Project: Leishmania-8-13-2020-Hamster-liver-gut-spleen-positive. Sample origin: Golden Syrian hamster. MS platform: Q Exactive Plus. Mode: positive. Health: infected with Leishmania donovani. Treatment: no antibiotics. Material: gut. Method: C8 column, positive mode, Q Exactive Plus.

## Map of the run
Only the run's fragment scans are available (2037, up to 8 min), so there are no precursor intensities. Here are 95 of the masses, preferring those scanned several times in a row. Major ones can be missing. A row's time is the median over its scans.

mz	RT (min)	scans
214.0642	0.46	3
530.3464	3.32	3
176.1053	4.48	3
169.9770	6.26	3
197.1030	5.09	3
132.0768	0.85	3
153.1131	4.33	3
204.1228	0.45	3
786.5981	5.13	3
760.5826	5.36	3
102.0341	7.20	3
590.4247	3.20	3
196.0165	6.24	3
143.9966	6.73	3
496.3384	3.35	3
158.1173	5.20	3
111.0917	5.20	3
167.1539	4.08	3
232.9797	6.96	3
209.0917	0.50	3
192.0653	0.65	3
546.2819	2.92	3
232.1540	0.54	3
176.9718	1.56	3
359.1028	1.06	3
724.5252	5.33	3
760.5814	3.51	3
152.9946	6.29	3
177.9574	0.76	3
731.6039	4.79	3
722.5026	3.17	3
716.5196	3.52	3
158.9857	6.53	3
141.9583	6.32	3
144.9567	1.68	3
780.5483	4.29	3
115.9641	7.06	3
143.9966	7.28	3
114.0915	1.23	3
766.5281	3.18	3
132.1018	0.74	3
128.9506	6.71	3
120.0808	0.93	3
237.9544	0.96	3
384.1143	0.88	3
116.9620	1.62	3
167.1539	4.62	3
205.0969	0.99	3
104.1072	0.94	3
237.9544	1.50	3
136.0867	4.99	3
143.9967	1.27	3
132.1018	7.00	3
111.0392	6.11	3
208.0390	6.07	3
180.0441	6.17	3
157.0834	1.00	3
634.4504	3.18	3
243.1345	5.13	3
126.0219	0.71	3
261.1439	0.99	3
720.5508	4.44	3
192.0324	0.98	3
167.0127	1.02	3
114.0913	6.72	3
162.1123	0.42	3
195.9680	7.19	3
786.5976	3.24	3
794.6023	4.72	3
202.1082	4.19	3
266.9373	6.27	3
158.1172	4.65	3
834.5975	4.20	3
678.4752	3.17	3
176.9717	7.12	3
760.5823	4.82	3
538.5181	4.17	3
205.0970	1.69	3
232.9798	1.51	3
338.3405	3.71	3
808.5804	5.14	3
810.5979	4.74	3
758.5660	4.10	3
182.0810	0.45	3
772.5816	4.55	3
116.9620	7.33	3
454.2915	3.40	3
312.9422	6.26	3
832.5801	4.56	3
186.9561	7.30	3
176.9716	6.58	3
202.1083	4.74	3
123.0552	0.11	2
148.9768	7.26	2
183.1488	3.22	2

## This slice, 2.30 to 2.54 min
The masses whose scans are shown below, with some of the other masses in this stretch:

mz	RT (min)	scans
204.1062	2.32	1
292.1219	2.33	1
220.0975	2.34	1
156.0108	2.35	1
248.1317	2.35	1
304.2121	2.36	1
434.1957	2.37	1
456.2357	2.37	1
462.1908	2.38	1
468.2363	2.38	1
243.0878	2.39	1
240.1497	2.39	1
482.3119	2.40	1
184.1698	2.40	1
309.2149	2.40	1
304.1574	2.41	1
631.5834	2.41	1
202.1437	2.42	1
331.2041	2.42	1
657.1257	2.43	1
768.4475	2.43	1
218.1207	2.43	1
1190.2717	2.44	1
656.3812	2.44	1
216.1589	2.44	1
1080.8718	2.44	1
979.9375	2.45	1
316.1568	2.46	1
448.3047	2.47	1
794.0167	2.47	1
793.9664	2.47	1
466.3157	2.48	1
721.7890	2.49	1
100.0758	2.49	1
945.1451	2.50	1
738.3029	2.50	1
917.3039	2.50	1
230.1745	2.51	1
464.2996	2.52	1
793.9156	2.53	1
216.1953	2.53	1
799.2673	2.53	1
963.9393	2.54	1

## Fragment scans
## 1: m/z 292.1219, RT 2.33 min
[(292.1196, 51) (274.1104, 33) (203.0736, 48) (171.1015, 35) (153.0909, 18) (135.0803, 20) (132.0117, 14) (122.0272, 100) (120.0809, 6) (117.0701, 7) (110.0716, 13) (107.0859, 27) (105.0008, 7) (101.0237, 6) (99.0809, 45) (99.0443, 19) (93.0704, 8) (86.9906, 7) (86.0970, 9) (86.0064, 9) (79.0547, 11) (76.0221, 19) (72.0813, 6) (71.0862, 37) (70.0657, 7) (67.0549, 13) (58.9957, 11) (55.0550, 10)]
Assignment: Candidate ion formulas, none certain: C12H22NO5S+, score 0.58. Top candidate: [M+H]+ of C12H21NO5S. Under C12H22NO5S+: peaks explained: 274.1104 C12H20NO4S+, 203.0736 C9H15O3S+, 171.1015 C9H15O3+, 153.0909 C9H13O2+, 135.0803 C9H11O+, 132.0117 C4H6NO2S+, 122.0272 C3H8NO2S+, 120.0809 C8H10N+, 117.0701 C9H9+, 107.0859 C8H11+, 105.0008 C3H5O2S+, 101.0237 C4H5O3+, 99.0809 C6H11O+, 99.0443 C5H7O2+, 93.0704 C7H9+, 86.9906 C3H3OS+, 86.0970 C5H12N+, 86.0064 C3H4NS+, 79.0547 C6H7+, 76.0221 C2H6NS+, 72.0813 C4H10N+, 71.0862 C5H11+, 70.0657 C4H8N+, 67.0549 C5H7+, 58.9957 C2H3S+, 55.0550 C4H7+. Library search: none.

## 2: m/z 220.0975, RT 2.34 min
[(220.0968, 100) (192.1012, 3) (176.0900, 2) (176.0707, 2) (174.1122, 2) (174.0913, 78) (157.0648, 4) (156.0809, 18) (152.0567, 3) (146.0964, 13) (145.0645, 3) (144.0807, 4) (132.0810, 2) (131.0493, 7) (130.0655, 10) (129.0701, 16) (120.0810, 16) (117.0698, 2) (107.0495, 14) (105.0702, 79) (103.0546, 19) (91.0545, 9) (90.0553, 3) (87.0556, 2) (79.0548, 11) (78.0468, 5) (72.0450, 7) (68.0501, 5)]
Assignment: Composition C12H14NO3+; not identified further. Confidence 0.99. Likely class: Carboxylic acids and derivatives.
Fragment ions: 68.0501 = C4H6N+; 72.0450 = C3H6NO+; 79.0548 = C6H7+; 91.0545 = C7H7+; 103.0546 = C8H7+; 105.0702 = C8H9+; 107.0495 = C7H7O+; 120.0810 = C8H10N+; 129.0701 = C10H9+ loss of C2H5NO3; 130.0655 = C9H8N+ loss of C3H6O3; 131.0493 = C9H7O+ loss of C3H7NO2; 144.0807 = C10H10N+ loss of C2H4O3; 146.0964 = C10H12N+ loss of C2H2O3; 156.0809 = C11H10N+ loss of CH2O2 + H2O; 157.0648 = C11H9O+ loss of CH5NO2; 174.0913 = C11H12NO+ loss of CH2O2; 220.0968 = precursor

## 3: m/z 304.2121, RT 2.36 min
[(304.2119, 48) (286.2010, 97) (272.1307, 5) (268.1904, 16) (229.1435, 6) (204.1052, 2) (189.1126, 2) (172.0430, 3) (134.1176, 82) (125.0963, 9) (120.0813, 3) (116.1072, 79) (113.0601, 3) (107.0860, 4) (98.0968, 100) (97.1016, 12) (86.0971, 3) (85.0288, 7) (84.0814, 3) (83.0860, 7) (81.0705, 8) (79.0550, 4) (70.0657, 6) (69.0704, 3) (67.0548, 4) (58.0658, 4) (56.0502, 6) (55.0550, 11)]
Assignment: Ion C15H30NO5+, likely [M+H]+ of C15H29NO5; structure open. Confidence 0.96. Likely class: Fatty Acyls.
Fragment ions: 55.0550 = C4H7+; 56.0502 = C3H6N+; 70.0657 = C4H8N+; 81.0705 = C6H9+; 83.0860 = C6H11+; 85.0288 = C4H5O2+; 97.1016 = C7H13+; 98.0968 = C6H12N+; 116.1072 = C6H14NO+; 125.0963 = C8H13O+; 134.1176 = C6H16NO2+; 229.1435 = C12H21O4+ loss of C3H9NO; 268.1904 = C15H26NO3+ loss of 2 H2O; 286.2010 = C15H28NO4+ loss of H2O; 304.2119 = precursor
Structure candidates for C15H29NO5 [M+H]+, most likely first: CC(O)CN(CC(C)O)C(=O)CCCCCCCC(=O)O (in silico): 0.21; none of these: 0.79

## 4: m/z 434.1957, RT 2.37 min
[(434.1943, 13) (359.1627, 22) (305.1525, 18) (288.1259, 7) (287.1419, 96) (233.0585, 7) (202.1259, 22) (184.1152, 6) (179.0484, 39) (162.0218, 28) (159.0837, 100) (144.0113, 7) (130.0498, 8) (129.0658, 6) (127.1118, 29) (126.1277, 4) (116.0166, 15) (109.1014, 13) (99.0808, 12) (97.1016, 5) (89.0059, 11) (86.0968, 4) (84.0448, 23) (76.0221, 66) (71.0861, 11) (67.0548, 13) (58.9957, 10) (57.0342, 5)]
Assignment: Ion C18H32N3O7S+, likely [M+H]+ of C18H31N3O7S; structure open. Confidence 0.97.
Fragment ions: 57.0342 = C3H5O+; 58.9957 = C2H3S+; 67.0548 = C5H7+; 71.0861 = C5H11+; 76.0221 = C2H6NS+; 84.0448 = C4H6NO+; 86.0968 = C5H12N+; 89.0059 = C3H5OS+; 97.1016 = C7H13+; 99.0808 = C6H11O+; 109.1014 = C8H13+; 116.0166 = C4H6NOS+; 126.1277 = C8H16N+; 127.1118 = C8H15O+; 129.0658 = C5H9N2O2+; 130.0498 = C5H8NO3+; 144.0113 = C5H6NO2S+; 159.0837 = C8H15OS+; 162.0218 = C5H8NO3S+; 179.0484 = C5H11N2O3S+; 184.1152 = C10H18NS+; 202.1259 = C10H20NOS+; 287.1419 = C13H23N2O3S+; 288.1259 = C13H22NO4S+; 305.1525 = C13H25N2O4S+; 359.1627 = C16H27N2O5S+ loss of C2H5NO2; 434.1943 = precursor
Structure candidates for C18H31N3O7S [M+H]+, most likely first: CCCCCC(=O)CCSCC(NC(=O)CCC(N)C(=O)O)C(=O)NCC(=O)O (in silico): 0.21; none of these: 0.79

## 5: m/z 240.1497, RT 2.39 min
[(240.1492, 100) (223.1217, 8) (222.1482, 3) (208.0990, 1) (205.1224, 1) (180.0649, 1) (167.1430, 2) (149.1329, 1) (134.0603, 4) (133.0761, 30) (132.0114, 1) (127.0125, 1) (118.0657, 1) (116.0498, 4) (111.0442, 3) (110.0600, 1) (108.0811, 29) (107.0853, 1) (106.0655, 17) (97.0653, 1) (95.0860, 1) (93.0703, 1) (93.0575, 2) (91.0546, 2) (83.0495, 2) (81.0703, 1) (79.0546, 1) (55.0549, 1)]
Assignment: [M+H]+, C15H17N3, Cc1ccccc1N=C(N)Nc1ccccc1C, Ditolylguanidine [level 2].
Fragment ions: 79.0546 = C6H7+; 91.0546 = C7H7+ (*c1ccccc1C); 106.0655 = C7H8N+ (*Nc1ccccc1C); 108.0811 = C7H10N+ (*Nc1ccccc1C); 116.0498 = C8H6N+; 118.0657 = C8H8N+; 133.0761 = C8H9N2+ (*C(N)=Nc1ccccc1C); 240.1492 = precursor

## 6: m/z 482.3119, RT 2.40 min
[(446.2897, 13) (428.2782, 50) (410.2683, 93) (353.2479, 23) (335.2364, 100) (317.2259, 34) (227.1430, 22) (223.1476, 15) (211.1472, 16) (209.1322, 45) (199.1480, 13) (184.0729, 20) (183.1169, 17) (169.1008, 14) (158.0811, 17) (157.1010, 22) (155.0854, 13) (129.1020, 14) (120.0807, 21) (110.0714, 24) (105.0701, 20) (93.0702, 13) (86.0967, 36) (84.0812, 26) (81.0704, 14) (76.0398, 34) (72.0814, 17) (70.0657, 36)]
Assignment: Ion C26H44NO7+, likely [M+H]+ of C26H43NO7; structure open. Confidence 0.95. Likely class: Steroids and steroid derivatives.
Fragment ions: 70.0657 = C4H8N+; 72.0814 = C4H10N+; 76.0398 = C2H6NO2+; 81.0704 = C6H9+; 84.0812 = C5H10N+; 86.0967 = C5H12N+; 93.0702 = C7H9+; 105.0701 = C8H9+; 120.0807 = C8H10N+; 155.0854 = C12H11+; 157.1010 = C12H13+; 158.0811 = C7H12NO3+; 169.1008 = C13H13+; 183.1169 = C14H15+; 199.1480 = C15H19+; 209.1322 = C16H17+; 223.1476 = C17H19+; 227.1430 = C16H19O+; 317.2259 = C24H29+; 335.2364 = C24H31O+; 353.2479 = C24H33O2+; 410.2683 = C26H36NO3+; 428.2782 = C23H40O7+•; 446.2897 = C26H40NO5+ loss of 2 H2O

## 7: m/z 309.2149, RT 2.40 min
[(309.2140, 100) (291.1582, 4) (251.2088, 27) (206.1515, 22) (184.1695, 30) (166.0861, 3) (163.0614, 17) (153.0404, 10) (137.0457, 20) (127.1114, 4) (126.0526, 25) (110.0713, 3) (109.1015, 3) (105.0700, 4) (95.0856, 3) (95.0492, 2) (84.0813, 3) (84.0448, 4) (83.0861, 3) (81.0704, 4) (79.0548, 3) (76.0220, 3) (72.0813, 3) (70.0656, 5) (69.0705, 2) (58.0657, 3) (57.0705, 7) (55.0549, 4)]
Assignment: Tentative composition C15H30N2NaO3+. This ion alone may not settle the call. Confidence 0.54.
Fragment ions: 55.0549 = C4H7+; 57.0705 = C4H9+; 58.0657 = C3H8N+; 69.0705 = C5H9+; 70.0656 = C4H8N+; 72.0813 = C4H10N+; 79.0548 = C6H7+; 81.0704 = C6H9+; 83.0861 = C6H11+; 84.0448 = C4H6NO+; 84.0813 = C5H10N+; 95.0492 = C6H7O+; 95.0856 = C7H11+; 105.0700 = C8H9+; 109.1015 = C8H13+; 126.0526 = C4H9NNaO2+; 127.1114 = C8H15O+; 166.0861 = C9H12NO2+; 184.1695 = C11H22NO+; 206.1515 = C11H21NNaO+; 251.2088 = C13H28N2NaO+ loss of C2H2O2; 309.2140 = precursor

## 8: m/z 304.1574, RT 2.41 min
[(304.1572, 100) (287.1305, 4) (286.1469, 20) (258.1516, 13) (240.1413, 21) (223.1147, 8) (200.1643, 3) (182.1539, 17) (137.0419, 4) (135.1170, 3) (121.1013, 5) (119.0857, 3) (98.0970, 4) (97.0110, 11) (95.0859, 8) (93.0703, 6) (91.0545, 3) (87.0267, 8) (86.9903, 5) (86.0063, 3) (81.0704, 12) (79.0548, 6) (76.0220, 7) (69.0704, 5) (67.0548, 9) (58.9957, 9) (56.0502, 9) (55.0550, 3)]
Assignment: Ion C14H26NO4S+, likely [M+H]+ of C14H25NO4S; structure open. Confidence 0.97. Likely class: Carboxylic acids and derivatives.
Fragment ions: 55.0550 = C4H7+; 56.0502 = C3H6N+; 58.9957 = C2H3S+; 67.0548 = C5H7+; 69.0704 = C5H9+; 76.0220 = C2H6NS+; 79.0548 = C6H7+; 81.0704 = C6H9+; 86.0063 = C3H4NS+; 86.9903 = C3H3OS+; 87.0267 = C4H7S+; 91.0545 = C7H7+; 93.0703 = C7H9+; 95.0859 = C7H11+; 97.0110 = C5H5S+; 98.0970 = C6H12N+; 119.0857 = C9H11+; 121.1013 = C9H13+; 135.1170 = C10H15+; 137.0419 = C8H9S+; 182.1539 = C11H20NO+; 200.1643 = C11H22NO2+; 223.1147 = C13H19OS+; 240.1413 = C13H22NOS+ loss of CH2O2 + H2O; 258.1516 = C13H24NO2S+ loss of CH2O2; 286.1469 = C14H24NO3S+ loss of H2O; 287.1305 = C14H23O4S+ loss of NH3; 304.1572 = precursor
Structure candidates for C14H25NO4S [M+H]+, most likely first: O=C(O)CCCCCCCCCC1NC(C(=O)O)CS1 (in silico): 0.15; none of these: 0.85

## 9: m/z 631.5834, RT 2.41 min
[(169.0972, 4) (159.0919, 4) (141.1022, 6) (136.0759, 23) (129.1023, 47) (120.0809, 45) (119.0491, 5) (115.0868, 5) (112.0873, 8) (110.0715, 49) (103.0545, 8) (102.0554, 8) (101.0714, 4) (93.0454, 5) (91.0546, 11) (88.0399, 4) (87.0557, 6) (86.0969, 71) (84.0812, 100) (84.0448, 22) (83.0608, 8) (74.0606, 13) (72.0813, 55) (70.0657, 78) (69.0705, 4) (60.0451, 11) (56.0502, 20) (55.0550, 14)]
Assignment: By mass alone: 120.0809 C8H10N+, 115.0868 C5H11N2O+, 112.0873 C5H10N3+, 110.0715 C5H8N3+, 103.0545 C8H7+, 102.0554 C4H8NO2+, 91.0546 C7H7+, 87.0557 C3H7N2O+, 86.0969 C5H12N+, 84.0812 C5H10N+, 84.0448 C4H6NO+, 83.0608 C4H7N2+, 74.0606 C3H8NO+, 72.0813 C4H10N+, 70.0657 C4H8N+, 60.0451 C2H6NO+, 56.0502 C3H6N+, 55.0550 C4H7+. Formula: undetermined. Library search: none.

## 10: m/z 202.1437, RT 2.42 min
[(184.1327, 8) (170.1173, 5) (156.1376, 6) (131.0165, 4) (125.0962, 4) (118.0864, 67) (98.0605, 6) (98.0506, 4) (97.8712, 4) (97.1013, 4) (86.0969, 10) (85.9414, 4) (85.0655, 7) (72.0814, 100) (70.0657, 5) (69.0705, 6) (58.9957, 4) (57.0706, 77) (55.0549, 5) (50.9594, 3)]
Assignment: Ion C10H20NO3+, likely [M+H]+ of C10H19NO3; structure open. Confidence 0.97. Likely class: Carboxylic acids and derivatives.
Fragment ions: 55.0549 = C4H7+; 57.0706 = C4H9+; 69.0705 = C5H9+; 70.0657 = C4H8N+; 72.0814 = C4H10N+; 85.0655 = C5H9O+; 86.0969 = C5H12N+; 97.1013 = C7H13+; 98.0605 = C5H8NO+; 118.0864 = C5H12NO2+ loss of C5H8O; 170.1173 = C9H16NO2+ loss of CH4O; 184.1327 = C10H18NO2+ loss of H2O
Structure candidates for C10H19NO3 [M+H]+, most likely first: 3-methyl-2-(2-methylbutanoylamino)butanoic acid, CCC(C)C(=O)NC(C(=O)O)C(C)C (in silico): 0.07; CC(C)CC(=O)NC(C(=O)O)C(C)C: 0.04; none of these: 0.89

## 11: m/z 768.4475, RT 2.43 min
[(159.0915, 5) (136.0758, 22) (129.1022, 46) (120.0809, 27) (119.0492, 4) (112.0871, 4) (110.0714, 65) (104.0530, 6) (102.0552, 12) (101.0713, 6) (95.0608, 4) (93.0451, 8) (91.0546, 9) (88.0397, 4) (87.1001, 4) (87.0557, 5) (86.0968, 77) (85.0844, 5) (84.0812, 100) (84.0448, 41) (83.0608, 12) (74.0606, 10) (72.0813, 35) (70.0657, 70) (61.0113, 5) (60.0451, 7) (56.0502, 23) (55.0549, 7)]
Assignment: By mass alone: 120.0809 C8H10N+, 110.0714 C5H8N3+, 102.0552 C4H8NO2+, 101.0713 C4H9N2O+, 93.0451 C5H5N2+, 91.0546 C7H7+, 87.0557 C3H7N2O+, 86.0968 C5H12N+, 84.0812 C5H10N+, 84.0448 C4H6NO+, 83.0608 C4H7N2+, 74.0606 C3H8NO+, 72.0813 C4H10N+, 70.0657 C4H8N+, 60.0451 C2H6NO+, 56.0502 C3H6N+, 55.0549 C4H7+. Formula: undetermined. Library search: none.

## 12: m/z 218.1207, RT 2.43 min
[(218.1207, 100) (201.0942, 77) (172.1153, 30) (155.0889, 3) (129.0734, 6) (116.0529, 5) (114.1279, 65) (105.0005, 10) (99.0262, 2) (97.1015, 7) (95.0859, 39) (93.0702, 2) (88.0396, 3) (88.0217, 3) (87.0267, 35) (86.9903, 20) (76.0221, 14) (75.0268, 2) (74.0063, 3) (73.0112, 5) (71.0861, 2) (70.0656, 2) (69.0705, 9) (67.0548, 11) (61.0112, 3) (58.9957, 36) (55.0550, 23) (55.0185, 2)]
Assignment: Ion C10H20NO2S+, likely [M+H]+ of C10H19NO2S; structure open. Confidence 1.00.
Fragment ions: 55.0550 = C4H7+; 58.9957 = C2H3S+; 67.0548 = C5H7+; 69.0705 = C5H9+; 73.0112 = C3H5S+; 74.0063 = C2H4NS+; 76.0221 = C2H6NS+; 86.9903 = C3H3OS+; 87.0267 = C4H7S+; 88.0396 = C3H6NO2+; 95.0859 = C7H11+; 97.1015 = C7H13+; 105.0005 = C3H5O2S+; 114.1279 = C7H16N+; 116.0529 = C5H10NS+; 129.0734 = C7H13S+ loss of C3H7NO2; 155.0889 = C9H15S+ loss of CH5NO2; 172.1153 = C9H18NS+ loss of CH2O2; 201.0942 = C10H17O2S+ loss of NH3; 218.1207 = precursor
Structure candidates for C10H19NO2S [M+H]+, most likely first: 2-hexyl-1,3-thiazolidine-4-carboxylic acid, CCCCCCC1NC(C(=O)O)CS1: 0.38; none of these: 0.62

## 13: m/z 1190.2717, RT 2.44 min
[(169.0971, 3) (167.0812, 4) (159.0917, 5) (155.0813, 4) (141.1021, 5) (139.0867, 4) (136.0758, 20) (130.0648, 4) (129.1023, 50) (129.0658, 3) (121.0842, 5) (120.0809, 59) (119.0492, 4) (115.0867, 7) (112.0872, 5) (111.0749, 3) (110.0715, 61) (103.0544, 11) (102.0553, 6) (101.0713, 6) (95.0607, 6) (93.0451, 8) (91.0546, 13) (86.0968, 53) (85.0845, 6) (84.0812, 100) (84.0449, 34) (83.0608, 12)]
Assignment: By mass alone: 120.0809 C8H10N+, 115.0867 C5H11N2O+, 112.0872 C5H10N3+, 110.0715 C5H8N3+, 103.0544 C8H7+, 102.0553 C4H8NO2+, 101.0713 C4H9N2O+, 95.0607 C5H7N2+, 93.0451 C5H5N2+, 91.0546 C7H7+, 86.0968 C5H12N+, 84.0812 C5H10N+, 84.0449 C4H6NO+, 83.0608 C4H7N2+. Formula: undetermined. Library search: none.

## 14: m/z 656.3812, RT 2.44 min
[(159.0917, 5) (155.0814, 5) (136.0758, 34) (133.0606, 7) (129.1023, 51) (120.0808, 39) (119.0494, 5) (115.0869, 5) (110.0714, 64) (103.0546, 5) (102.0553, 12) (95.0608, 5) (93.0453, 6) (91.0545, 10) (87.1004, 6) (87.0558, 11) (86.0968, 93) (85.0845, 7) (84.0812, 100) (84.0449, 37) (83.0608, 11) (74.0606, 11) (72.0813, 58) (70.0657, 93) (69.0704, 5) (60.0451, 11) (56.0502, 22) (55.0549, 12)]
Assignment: By mass alone: 120.0808 C8H10N+, 115.0869 C5H11N2O+, 110.0714 C5H8N3+, 102.0553 C4H8NO2+, 93.0453 C5H5N2+, 91.0545 C7H7+, 87.0558 C3H7N2O+, 86.0968 C5H12N+, 84.0812 C5H10N+, 84.0449 C4H6NO+, 83.0608 C4H7N2+, 74.0606 C3H8NO+, 72.0813 C4H10N+, 70.0657 C4H8N+, 69.0704 C5H9+, 60.0451 C2H6NO+, 56.0502 C3H6N+, 55.0549 C4H7+. Formula: undetermined. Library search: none.

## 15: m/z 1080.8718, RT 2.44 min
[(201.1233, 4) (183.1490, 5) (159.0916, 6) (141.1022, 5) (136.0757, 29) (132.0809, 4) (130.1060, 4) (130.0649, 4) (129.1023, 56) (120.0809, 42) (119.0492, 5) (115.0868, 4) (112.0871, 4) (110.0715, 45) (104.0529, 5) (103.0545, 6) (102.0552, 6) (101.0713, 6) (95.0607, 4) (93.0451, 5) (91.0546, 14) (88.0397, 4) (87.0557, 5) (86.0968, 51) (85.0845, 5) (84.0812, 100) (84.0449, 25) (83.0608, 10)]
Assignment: By mass alone: 159.0916 C10H11N2+, 120.0809 C8H10N+, 110.0715 C5H8N3+, 103.0545 C8H7+, 102.0552 C4H8NO2+, 101.0713 C4H9N2O+, 93.0451 C5H5N2+, 91.0546 C7H7+, 86.0968 C5H12N+, 84.0812 C5H10N+, 84.0449 C4H6NO+, 83.0608 C4H7N2+. Formula: undetermined. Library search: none.

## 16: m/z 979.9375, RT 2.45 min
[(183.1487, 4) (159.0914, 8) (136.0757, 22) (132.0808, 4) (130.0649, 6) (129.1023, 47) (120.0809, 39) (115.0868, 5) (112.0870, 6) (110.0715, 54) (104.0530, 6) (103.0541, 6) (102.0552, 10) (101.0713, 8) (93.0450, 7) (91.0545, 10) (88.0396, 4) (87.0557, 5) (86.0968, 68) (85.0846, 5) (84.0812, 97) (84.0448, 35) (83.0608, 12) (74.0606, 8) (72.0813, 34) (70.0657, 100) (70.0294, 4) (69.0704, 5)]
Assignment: By mass alone: 159.0914 C10H11N2+, 130.0649 C9H8N+, 120.0809 C8H10N+, 112.0870 C5H10N3+, 110.0715 C5H8N3+, 103.0541 C8H7+, 102.0552 C4H8NO2+, 101.0713 C4H9N2O+, 93.0450 C5H5N2+, 91.0545 C7H7+, 86.0968 C5H12N+, 84.0812 C5H10N+, 84.0448 C4H6NO+, 83.0608 C4H7N2+, 74.0606 C3H8NO+, 72.0813 C4H10N+, 70.0657 C4H8N+, 69.0704 C5H9+. Formula: undetermined. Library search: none.

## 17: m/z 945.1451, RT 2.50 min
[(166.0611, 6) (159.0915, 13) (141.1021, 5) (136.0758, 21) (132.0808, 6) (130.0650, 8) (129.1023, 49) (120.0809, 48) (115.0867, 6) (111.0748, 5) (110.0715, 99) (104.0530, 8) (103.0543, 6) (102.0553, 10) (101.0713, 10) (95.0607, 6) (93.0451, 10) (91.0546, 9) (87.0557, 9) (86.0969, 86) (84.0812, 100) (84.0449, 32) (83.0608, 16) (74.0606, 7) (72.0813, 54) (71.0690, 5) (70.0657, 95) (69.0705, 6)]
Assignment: By mass alone: 159.0915 C10H11N2+, 132.0808 C9H10N+, 130.0650 C9H8N+, 120.0809 C8H10N+, 115.0867 C5H11N2O+, 110.0715 C5H8N3+, 103.0543 C8H7+, 102.0553 C4H8NO2+, 101.0713 C4H9N2O+, 95.0607 C5H7N2+, 93.0451 C5H5N2+, 91.0546 C7H7+, 87.0557 C3H7N2O+, 86.0969 C5H12N+, 84.0812 C5H10N+, 84.0449 C4H6NO+, 83.0608 C4H7N2+, 74.0606 C3H8NO+, 72.0813 C4H10N+, 70.0657 C4H8N+, 69.0705 C5H9+. Formula: undetermined. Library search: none.

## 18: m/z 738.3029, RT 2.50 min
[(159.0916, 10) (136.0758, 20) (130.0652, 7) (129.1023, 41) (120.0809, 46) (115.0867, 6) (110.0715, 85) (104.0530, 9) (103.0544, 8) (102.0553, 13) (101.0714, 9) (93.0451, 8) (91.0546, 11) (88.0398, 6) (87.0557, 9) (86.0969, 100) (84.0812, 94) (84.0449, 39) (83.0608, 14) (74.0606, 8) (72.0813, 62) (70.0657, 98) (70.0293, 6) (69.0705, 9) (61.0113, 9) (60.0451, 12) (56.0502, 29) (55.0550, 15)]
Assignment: By mass alone: 159.0916 C10H11N2+, 130.0652 C9H8N+, 120.0809 C8H10N+, 115.0867 C5H11N2O+, 110.0715 C5H8N3+, 103.0544 C8H7+, 102.0553 C4H8NO2+, 101.0714 C4H9N2O+, 93.0451 C5H5N2+, 91.0546 C7H7+, 88.0398 C3H6NO2+, 87.0557 C3H7N2O+, 86.0969 C5H12N+, 84.0812 C5H10N+, 84.0449 C4H6NO+, 83.0608 C4H7N2+, 74.0606 C3H8NO+, 72.0813 C4H10N+, 70.0657 C4H8N+, 70.0293 C3H4NO+, 69.0705 C5H9+, 60.0451 C2H6NO+, 56.0502 C3H6N+, 55.0550 C4H7+. Formula: undetermined. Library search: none.

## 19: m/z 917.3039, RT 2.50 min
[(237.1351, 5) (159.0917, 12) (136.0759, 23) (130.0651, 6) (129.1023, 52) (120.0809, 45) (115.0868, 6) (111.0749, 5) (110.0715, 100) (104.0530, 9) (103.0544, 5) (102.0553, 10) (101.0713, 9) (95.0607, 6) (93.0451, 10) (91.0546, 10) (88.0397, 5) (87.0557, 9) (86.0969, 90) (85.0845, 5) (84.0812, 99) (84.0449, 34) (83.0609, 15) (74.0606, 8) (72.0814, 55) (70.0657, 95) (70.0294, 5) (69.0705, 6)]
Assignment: By mass alone: 159.0917 C10H11N2+, 130.0651 C9H8N+, 120.0809 C8H10N+, 115.0868 C5H11N2O+, 110.0715 C5H8N3+, 103.0544 C8H7+, 102.0553 C4H8NO2+, 101.0713 C4H9N2O+, 95.0607 C5H7N2+, 93.0451 C5H5N2+, 91.0546 C7H7+, 88.0397 C3H6NO2+, 87.0557 C3H7N2O+, 86.0969 C5H12N+, 84.0812 C5H10N+, 84.0449 C4H6NO+, 83.0609 C4H7N2+, 74.0606 C3H8NO+, 72.0814 C4H10N+, 70.0657 C4H8N+, 69.0705 C5H9+. Formula: undetermined. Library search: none.

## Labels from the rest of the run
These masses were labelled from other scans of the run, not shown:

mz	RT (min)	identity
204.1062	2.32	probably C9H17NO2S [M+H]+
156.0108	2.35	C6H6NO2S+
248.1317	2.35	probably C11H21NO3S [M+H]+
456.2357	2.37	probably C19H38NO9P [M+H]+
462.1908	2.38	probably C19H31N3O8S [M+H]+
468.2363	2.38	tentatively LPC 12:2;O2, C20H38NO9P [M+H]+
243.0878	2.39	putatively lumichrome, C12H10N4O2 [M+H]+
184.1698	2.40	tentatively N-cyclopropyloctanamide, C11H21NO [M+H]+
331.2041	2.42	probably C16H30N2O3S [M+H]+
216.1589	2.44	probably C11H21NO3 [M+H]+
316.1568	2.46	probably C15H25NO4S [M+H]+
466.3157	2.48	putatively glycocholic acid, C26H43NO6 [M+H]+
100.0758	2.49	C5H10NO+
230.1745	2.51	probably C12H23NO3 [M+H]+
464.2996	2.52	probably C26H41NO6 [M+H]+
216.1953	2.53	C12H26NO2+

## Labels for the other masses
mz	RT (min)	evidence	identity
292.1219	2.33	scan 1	unassigned
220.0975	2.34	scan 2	C12H14NO3+
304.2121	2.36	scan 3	probably C15H29NO5 [M+H]+
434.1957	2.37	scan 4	probably C18H31N3O7S [M+H]+
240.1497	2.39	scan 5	putatively Ditolylguanidine, C15H17N3 [M+H]+, usually a lab contaminant
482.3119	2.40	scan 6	probably C26H43NO7 [M+H]+
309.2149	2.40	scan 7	tentatively C15H30N2NaO3+
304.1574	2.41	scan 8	probably C14H25NO4S [M+H]+
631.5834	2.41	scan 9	unassigned
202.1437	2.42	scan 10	probably C10H19NO3 [M+H]+
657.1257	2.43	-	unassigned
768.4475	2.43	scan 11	unassigned
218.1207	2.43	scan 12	probably C10H19NO2S [M+H]+
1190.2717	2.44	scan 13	unassigned
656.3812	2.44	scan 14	unassigned
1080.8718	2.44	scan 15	unassigned
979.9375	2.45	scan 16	unassigned
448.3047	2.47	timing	probably [M+H-H2O]+ of the molecule that gives 466.3157 (putatively glycocholic acid)
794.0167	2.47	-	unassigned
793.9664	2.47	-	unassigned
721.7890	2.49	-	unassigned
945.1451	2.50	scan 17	unassigned
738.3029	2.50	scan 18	unassigned
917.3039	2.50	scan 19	unassigned
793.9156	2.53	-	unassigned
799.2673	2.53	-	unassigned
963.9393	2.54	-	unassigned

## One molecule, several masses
- At 2.48 min, 2 masses probably come from one molecule, putatively glycocholic acid (C26H43NO6): 466.3157 [M+H]+ and 448.3047 [M+H-H2O]+.